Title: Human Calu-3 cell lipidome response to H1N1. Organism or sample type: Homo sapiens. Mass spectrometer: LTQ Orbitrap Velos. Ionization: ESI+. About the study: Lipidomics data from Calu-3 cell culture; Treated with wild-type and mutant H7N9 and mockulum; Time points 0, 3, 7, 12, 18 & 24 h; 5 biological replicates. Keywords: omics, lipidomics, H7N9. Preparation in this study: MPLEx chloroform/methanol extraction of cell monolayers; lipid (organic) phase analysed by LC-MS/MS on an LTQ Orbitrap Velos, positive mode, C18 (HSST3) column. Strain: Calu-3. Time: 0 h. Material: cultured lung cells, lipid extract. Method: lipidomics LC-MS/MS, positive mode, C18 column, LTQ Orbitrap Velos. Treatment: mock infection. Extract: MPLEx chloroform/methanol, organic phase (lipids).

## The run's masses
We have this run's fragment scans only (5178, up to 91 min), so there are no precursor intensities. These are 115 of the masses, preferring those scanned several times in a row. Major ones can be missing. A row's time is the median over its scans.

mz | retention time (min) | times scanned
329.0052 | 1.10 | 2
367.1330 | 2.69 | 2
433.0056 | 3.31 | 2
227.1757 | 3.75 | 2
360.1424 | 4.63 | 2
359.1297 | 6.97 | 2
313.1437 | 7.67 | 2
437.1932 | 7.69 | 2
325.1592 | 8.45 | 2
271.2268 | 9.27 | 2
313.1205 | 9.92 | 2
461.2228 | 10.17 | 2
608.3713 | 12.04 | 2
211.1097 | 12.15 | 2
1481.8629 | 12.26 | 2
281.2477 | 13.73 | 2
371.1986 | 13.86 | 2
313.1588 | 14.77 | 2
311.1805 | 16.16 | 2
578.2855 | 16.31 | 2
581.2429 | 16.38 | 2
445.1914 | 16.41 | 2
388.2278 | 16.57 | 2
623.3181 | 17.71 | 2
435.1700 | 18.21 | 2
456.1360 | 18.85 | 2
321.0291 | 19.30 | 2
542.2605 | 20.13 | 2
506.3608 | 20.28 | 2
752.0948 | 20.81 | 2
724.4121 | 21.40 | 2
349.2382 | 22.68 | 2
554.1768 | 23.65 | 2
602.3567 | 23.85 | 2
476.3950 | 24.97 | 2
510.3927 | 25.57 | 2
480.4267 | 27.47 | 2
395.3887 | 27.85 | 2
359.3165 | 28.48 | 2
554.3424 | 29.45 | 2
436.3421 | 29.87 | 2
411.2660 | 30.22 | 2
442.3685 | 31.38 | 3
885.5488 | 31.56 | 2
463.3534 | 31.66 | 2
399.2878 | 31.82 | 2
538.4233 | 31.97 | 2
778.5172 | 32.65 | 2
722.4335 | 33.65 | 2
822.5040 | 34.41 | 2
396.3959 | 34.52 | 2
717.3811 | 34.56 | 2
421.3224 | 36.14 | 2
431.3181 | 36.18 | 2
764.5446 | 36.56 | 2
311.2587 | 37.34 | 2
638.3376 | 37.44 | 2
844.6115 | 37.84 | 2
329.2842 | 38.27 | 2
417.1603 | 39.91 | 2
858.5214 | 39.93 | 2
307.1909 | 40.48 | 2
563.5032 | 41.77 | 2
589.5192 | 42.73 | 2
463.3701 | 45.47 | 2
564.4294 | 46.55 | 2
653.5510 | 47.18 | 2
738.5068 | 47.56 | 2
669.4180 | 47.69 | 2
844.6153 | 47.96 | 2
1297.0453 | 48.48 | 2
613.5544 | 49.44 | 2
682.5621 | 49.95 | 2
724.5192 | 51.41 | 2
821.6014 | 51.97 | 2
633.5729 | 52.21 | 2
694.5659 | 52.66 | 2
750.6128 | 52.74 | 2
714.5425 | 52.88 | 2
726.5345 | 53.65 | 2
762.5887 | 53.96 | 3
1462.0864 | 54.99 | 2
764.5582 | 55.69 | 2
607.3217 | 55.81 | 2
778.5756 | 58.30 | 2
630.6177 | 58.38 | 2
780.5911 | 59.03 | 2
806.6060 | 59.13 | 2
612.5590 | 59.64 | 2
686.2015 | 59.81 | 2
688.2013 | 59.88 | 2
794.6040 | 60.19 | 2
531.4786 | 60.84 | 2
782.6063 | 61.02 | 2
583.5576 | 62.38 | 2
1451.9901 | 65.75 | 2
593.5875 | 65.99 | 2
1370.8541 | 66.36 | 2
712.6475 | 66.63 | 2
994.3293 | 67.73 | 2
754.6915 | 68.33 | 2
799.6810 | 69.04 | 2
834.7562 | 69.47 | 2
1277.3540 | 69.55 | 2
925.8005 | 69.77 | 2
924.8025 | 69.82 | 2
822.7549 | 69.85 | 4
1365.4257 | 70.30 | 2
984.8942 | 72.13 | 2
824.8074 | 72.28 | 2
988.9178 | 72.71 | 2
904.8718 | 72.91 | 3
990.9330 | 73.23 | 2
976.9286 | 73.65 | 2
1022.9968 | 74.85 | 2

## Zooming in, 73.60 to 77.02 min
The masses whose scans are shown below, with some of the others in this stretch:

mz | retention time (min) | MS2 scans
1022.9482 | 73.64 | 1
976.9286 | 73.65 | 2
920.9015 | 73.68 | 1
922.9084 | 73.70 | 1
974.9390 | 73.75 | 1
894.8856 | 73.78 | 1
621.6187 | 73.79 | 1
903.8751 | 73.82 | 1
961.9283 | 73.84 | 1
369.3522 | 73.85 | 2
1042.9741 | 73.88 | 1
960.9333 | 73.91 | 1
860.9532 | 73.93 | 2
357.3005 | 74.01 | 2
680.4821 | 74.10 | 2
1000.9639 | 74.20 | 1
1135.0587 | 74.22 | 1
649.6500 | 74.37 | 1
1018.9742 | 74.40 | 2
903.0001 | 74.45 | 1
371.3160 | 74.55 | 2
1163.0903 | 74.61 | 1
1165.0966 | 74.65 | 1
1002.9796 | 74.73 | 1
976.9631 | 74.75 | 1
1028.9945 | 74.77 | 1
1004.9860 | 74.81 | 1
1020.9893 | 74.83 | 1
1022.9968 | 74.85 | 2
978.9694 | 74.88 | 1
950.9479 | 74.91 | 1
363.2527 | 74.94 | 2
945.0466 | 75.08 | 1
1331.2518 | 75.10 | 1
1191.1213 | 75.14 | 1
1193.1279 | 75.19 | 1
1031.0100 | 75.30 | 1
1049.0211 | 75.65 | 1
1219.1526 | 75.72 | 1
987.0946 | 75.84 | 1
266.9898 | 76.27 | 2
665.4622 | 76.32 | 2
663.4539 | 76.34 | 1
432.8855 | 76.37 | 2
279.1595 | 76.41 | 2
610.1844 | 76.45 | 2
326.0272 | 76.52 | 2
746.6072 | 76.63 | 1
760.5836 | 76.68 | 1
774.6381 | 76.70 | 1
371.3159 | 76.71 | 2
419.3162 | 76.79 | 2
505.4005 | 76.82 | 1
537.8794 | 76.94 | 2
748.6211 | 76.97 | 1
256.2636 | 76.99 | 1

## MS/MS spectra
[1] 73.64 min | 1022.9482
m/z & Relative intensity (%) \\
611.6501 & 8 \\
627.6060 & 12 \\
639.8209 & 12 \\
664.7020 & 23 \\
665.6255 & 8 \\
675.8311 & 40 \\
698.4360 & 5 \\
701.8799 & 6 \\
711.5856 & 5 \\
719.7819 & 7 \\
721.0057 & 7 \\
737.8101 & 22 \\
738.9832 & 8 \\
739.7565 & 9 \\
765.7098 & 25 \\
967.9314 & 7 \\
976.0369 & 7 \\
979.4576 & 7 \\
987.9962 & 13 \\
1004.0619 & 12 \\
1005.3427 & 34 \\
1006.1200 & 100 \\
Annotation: Tentative composition C67H124NO5+. This ion alone may not settle the call.

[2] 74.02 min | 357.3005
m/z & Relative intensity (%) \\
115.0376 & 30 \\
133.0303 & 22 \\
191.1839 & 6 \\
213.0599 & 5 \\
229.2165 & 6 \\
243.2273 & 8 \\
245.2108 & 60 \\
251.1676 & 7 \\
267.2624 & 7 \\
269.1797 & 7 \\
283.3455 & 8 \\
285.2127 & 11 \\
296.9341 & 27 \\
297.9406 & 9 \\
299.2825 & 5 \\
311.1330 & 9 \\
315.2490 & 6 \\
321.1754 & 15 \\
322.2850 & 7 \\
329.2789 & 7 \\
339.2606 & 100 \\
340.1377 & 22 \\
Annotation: Tentative composition C21H41O4+. Some main peaks are unassigned, so the spectrum may be mixed.

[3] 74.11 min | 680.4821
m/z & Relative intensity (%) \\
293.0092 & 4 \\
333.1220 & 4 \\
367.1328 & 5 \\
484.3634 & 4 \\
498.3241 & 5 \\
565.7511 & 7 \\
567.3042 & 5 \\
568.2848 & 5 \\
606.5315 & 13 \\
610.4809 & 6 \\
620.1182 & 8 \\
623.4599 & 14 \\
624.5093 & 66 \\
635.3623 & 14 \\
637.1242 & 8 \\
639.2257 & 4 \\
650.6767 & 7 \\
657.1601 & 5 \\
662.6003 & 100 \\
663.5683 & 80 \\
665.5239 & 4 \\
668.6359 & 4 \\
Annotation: Tentative composition C42H67NO4P+. This ion alone may not settle the call.

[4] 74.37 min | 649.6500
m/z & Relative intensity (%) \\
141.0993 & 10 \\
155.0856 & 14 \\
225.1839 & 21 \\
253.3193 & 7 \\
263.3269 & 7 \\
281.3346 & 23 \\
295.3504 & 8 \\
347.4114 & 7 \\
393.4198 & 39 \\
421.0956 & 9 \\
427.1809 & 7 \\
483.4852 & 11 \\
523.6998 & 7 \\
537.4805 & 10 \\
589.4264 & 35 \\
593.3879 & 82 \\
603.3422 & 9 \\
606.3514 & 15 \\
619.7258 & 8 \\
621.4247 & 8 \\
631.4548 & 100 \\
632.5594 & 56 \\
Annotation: Low-mass fragments fit 155.0856 C12H11+.

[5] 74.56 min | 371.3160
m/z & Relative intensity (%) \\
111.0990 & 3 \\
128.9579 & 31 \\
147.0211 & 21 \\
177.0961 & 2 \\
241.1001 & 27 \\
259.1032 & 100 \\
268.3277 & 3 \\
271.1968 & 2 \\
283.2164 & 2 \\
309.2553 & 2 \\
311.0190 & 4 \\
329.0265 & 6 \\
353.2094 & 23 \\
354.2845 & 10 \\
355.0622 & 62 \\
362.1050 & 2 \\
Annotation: Ion formula C22H43O4+; adduct and structure open. This scan alone may not settle the call. Some main peaks are unassigned, so the spectrum may be mixed.

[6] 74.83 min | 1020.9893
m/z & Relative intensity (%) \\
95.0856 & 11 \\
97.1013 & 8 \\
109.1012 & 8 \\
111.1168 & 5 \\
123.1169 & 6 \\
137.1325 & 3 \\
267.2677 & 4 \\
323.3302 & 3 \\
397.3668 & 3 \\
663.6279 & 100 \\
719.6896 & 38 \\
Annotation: triacylglycerol; TG 62:0; C65H126O6; [M+NH4]+.
Fragment ions: 95.0856 C7H11+; 97.1013 C7H13+; 109.1012 C8H13+; 111.1168 C8H15+; 123.1169 C9H15+; 663.6279 C43H83O4+; 719.6896 C47H91O4+

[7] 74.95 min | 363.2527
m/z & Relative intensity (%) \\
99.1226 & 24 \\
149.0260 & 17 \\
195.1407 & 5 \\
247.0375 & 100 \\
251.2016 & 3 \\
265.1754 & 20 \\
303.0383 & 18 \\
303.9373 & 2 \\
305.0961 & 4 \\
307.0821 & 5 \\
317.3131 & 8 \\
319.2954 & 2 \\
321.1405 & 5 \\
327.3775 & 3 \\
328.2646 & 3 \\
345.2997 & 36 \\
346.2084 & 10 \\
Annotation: Tentative composition C22H35O4+. This scan alone may not settle the call. Some main peaks are unassigned, so the spectrum may be mixed.

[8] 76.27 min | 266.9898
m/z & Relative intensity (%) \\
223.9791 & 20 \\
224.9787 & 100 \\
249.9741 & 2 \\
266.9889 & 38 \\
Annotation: Likely inorganic or metal-containing ion. Confidence 0.80.

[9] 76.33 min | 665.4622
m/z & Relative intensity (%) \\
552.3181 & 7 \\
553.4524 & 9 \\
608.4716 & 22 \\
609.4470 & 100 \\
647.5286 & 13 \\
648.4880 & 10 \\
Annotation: Tentative composition C42H64O4P+. The selected precursor is its M+2 isotope peak.

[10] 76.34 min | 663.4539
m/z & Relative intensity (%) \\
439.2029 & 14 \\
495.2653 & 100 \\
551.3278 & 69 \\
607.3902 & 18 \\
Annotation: Likely Tris(2,4-di-tert-butylphenyl)phosphate, CC(C)(C)c1ccc(OP(=O)(Oc2ccc(C(C)(C)C)cc2C(C)(C)C)Oc2ccc(C(C)(C)C)cc2C(C)(C)C)c(C(C)(C)C)c1 (C42H63O4P, [M+H]+). Confidence 0.80.
Structure candidates for C42H63O4P [M+H]+, most likely first: Tris(2,4-di-tert-butylphenyl)phosphate, CC(C)(C)c1ccc(OP(=O)(Oc2ccc(C(C)(C)C)cc2C(C)(C)C)Oc2ccc(C(C)(C)C)cc2C(C)(C)C)c(C(C)(C)C)c1: 80%; tris(3,5-ditert-butylphenyl) phosphate, CC(C)(C)c1cc(OP(=O)(Oc2cc(C(C)(C)C)cc(C(C)(C)C)c2)Oc2cc(C(C)(C)C)cc(C(C)(C)C)c2)cc(C(C)(C)C)c1: 4%; other: 16%
Fragment ions: 439.2029 C26H32O4P+; 495.2653 C30H40O4P+ (loss of C12H24); 551.3278 C34H48O4P+ (loss of C8H16); 607.3902 C38H56O4P+ (loss of C4H8)

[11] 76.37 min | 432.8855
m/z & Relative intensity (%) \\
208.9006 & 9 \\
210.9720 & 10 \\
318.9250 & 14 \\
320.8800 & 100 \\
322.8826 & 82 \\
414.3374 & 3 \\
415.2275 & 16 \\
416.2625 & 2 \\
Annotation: Likely inorganic or metal-containing ion. This scan alone may not settle the call. Confidence 0.78.

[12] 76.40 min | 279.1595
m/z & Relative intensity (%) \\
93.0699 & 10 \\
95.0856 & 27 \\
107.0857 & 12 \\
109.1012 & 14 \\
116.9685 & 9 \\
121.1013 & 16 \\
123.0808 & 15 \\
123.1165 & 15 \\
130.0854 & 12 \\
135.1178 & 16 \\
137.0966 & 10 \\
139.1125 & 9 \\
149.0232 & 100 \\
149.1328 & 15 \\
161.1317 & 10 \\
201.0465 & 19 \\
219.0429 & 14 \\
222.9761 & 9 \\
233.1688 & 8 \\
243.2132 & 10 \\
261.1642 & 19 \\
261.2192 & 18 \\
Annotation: Ion C16H23O4+, likely [M+H]+ of C16H22O4; structure open. Confidence 0.84. Likely class: Benzene and substituted derivatives.
Structure candidates for C16H22O4 [M+H]+, most likely first: Dibutyl phthalate, CCCCOC(=O)c1ccccc1C(=O)OCCCC: 7%; Octyl hydrogen phthalate, CCCCCCCCOC(=O)c1ccccc1C(=O)O: 3%; other: 90%
Fragment ions: 93.0699 C7H9+ (loss of C9H14O4); 95.0856 C7H11+ (loss of C9H12O4); 107.0857 C8H11+ (loss of C8H12O4); 109.1012 C8H13+ (loss of C8H10O4); 121.1013 C9H13+ (loss of C7H10O4); 123.0808 C8H11O+ (loss of C8H12O3); 123.1165 C9H15+ (loss of C7H8O4); 135.1178 C10H15+ (loss of C6H8O4); 137.0966 C9H13O+ (loss of C7H10O3); 139.1125 C9H15O+ (loss of C7H8O3); 149.0232 C8H5O3+ (loss of C8H18O); 149.1328 C11H17+ (loss of C5H6O4); 161.1317 C12H17+ (loss of C4H6O4)

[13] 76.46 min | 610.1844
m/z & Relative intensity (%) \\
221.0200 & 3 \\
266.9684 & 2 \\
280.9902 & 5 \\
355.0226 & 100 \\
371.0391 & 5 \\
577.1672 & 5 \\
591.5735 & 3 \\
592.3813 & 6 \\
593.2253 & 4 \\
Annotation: Likely siloxane background ion. This scan alone may not settle the call. Confidence 0.93.

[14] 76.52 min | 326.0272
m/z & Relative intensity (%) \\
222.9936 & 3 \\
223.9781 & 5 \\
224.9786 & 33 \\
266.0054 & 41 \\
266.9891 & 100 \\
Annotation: Tentative formulas, best first: C12H12N3O4S2+, score 0.24. Neutral losses: C2H4O2 to 266.0054.

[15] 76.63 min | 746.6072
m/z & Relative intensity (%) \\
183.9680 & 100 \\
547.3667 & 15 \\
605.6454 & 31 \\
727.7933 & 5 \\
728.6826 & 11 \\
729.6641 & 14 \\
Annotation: Tentative composition C42H85NO7P+. This scan alone may not settle the call. Some main peaks are unassigned, so the spectrum may be mixed.

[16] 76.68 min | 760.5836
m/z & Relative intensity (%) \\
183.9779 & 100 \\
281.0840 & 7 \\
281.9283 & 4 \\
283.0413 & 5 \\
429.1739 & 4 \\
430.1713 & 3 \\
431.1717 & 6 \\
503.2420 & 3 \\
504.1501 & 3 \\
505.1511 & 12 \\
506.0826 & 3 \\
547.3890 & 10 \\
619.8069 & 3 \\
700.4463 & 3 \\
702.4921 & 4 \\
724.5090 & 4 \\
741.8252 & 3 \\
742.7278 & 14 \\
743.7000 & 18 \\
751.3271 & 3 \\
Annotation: Tentative composition C42H83NO8P+. This scan alone may not settle the call.

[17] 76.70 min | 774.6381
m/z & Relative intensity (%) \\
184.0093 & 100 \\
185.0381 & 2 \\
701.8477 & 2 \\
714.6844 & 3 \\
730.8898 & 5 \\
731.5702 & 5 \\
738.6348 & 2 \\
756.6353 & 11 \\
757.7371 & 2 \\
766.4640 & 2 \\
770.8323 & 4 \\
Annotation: Ion formula C44H89NO7P+; adduct and structure open. This scan alone may not settle the call.

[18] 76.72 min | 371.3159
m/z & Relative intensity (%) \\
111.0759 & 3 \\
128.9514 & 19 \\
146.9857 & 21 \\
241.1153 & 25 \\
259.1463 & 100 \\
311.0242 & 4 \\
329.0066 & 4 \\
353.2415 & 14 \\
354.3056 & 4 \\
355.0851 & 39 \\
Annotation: Ion formula C22H43O4+; adduct and structure open. This scan alone may not settle the call. Some main peaks are unassigned, so the spectrum may be mixed.

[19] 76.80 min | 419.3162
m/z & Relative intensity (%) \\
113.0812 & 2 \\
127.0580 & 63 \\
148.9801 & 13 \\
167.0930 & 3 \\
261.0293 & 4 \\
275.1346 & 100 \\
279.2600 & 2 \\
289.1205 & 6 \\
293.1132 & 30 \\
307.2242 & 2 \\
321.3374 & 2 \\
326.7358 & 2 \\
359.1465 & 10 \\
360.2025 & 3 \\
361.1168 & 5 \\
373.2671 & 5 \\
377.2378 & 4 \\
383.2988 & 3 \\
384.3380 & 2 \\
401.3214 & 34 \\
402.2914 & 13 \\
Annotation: Tentative composition C26H43O4+. This scan alone may not settle the call. Some main peaks are unassigned, so the spectrum may be mixed.

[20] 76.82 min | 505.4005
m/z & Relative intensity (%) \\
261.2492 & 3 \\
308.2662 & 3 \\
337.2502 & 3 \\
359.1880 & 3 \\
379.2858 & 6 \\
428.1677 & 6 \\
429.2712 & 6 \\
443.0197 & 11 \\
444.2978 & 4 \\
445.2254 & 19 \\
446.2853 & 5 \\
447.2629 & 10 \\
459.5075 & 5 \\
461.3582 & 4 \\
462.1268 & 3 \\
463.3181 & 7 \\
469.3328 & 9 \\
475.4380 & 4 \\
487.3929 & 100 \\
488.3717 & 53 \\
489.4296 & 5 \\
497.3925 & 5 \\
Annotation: Tentative composition C30H53N2O4+.

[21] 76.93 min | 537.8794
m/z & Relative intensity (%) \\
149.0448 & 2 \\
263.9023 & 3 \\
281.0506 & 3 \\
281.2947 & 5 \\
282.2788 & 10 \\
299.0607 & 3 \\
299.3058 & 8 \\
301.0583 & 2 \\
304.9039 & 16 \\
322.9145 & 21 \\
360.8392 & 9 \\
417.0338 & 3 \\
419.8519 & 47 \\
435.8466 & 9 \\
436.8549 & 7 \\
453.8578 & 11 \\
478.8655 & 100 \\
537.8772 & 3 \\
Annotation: Likely inorganic or metal-containing ion. Confidence 0.80.

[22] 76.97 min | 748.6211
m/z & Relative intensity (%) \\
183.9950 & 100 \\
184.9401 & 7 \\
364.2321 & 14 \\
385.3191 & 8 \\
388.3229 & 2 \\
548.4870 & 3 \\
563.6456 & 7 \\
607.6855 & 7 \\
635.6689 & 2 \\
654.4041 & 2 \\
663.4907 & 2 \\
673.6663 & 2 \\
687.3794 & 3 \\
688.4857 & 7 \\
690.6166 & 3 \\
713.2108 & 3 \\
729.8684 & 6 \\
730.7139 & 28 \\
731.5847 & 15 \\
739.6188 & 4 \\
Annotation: Tentative composition C42H87NO7P+.

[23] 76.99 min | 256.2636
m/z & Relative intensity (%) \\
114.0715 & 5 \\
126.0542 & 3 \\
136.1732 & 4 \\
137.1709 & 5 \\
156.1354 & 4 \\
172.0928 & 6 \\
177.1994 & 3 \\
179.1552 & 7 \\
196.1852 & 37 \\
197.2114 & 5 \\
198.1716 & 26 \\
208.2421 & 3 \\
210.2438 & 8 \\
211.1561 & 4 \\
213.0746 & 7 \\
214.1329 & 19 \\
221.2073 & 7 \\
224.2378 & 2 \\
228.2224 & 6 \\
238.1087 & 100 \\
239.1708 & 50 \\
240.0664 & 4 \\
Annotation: Tentative composition C16H34NO+. Some main peaks are unassigned, so the spectrum may be mixed.

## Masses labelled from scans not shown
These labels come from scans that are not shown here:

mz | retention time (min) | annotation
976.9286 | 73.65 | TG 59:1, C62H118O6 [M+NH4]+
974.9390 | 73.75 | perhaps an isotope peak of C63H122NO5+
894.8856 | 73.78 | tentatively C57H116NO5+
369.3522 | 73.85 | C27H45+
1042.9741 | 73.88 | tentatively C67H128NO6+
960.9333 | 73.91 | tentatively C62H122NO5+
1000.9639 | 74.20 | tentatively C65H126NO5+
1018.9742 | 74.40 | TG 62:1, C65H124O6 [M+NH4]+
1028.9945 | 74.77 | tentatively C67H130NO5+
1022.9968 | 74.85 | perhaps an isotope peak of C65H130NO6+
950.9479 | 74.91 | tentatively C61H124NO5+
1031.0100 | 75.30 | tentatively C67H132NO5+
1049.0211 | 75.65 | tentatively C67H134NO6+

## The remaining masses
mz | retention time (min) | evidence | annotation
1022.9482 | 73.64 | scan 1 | tentatively C67H124NO5+
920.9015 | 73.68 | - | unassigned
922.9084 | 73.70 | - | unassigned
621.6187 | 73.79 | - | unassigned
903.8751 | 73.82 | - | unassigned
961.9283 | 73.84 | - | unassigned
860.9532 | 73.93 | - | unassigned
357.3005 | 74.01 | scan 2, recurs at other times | tentatively C21H41O4+ (the spectrum may be mixed) (perhaps background, or a peak's tail)
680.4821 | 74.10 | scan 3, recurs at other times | tentatively C42H67NO4P+ (perhaps background, or a peak's tail)
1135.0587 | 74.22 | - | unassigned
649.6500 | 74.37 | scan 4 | unassigned
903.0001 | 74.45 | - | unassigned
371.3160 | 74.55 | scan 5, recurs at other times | probably C22H43O4+ (the spectrum may be mixed) (perhaps background, or a peak's tail)
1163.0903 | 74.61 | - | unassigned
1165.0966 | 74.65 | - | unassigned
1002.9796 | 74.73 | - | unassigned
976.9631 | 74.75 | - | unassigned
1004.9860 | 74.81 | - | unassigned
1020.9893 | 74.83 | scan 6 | TG 62:0, C65H126O6 [M+NH4]+
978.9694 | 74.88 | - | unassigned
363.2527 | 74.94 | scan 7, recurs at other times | tentatively C22H35O4+ (the spectrum may be mixed) (perhaps background, or a peak's tail)
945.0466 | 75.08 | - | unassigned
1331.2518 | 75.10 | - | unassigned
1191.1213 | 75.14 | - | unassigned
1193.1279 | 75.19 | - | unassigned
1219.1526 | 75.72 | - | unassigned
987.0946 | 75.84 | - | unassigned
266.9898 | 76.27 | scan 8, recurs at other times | probably an inorganic or metal-containing ion (perhaps background, or a peak's tail)
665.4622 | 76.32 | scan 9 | perhaps an isotope peak of C42H64O4P+
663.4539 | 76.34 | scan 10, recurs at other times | likely Tris(2,4-di-tert-butylphenyl)phosphate, C42H63O4P [M+H]+, usually a lab contaminant (perhaps background, or a peak's tail)
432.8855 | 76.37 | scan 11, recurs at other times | probably an inorganic or metal-containing ion (perhaps background, or a peak's tail)
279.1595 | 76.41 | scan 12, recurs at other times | probably C16H22O4 [M+H]+ (perhaps background, or a peak's tail)
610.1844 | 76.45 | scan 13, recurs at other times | probably a siloxane background ion (perhaps background, or a peak's tail)
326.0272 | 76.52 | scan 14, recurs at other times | unassigned (perhaps background, or a peak's tail)
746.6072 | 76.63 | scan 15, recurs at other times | tentatively C42H85NO7P+ (the spectrum may be mixed) (perhaps background, or a peak's tail)
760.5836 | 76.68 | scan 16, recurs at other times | tentatively C42H83NO8P+ (perhaps background, or a peak's tail)
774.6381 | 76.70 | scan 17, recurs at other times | probably C44H89NO7P+ (perhaps background, or a peak's tail)
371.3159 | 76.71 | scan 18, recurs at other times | probably C22H43O4+ (the spectrum may be mixed) (perhaps background, or a peak's tail)
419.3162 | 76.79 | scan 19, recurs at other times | tentatively C26H43O4+ (the spectrum may be mixed) (perhaps background, or a peak's tail)
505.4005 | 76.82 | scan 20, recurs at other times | tentatively C30H53N2O4+ (perhaps background, or a peak's tail)
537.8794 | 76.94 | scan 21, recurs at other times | probably an inorganic or metal-containing ion (perhaps background, or a peak's tail)
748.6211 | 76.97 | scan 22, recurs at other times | tentatively C42H87NO7P+ (perhaps background, or a peak's tail)
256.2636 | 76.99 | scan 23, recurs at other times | tentatively C16H34NO+ (the spectrum may be mixed) (perhaps background, or a peak's tail)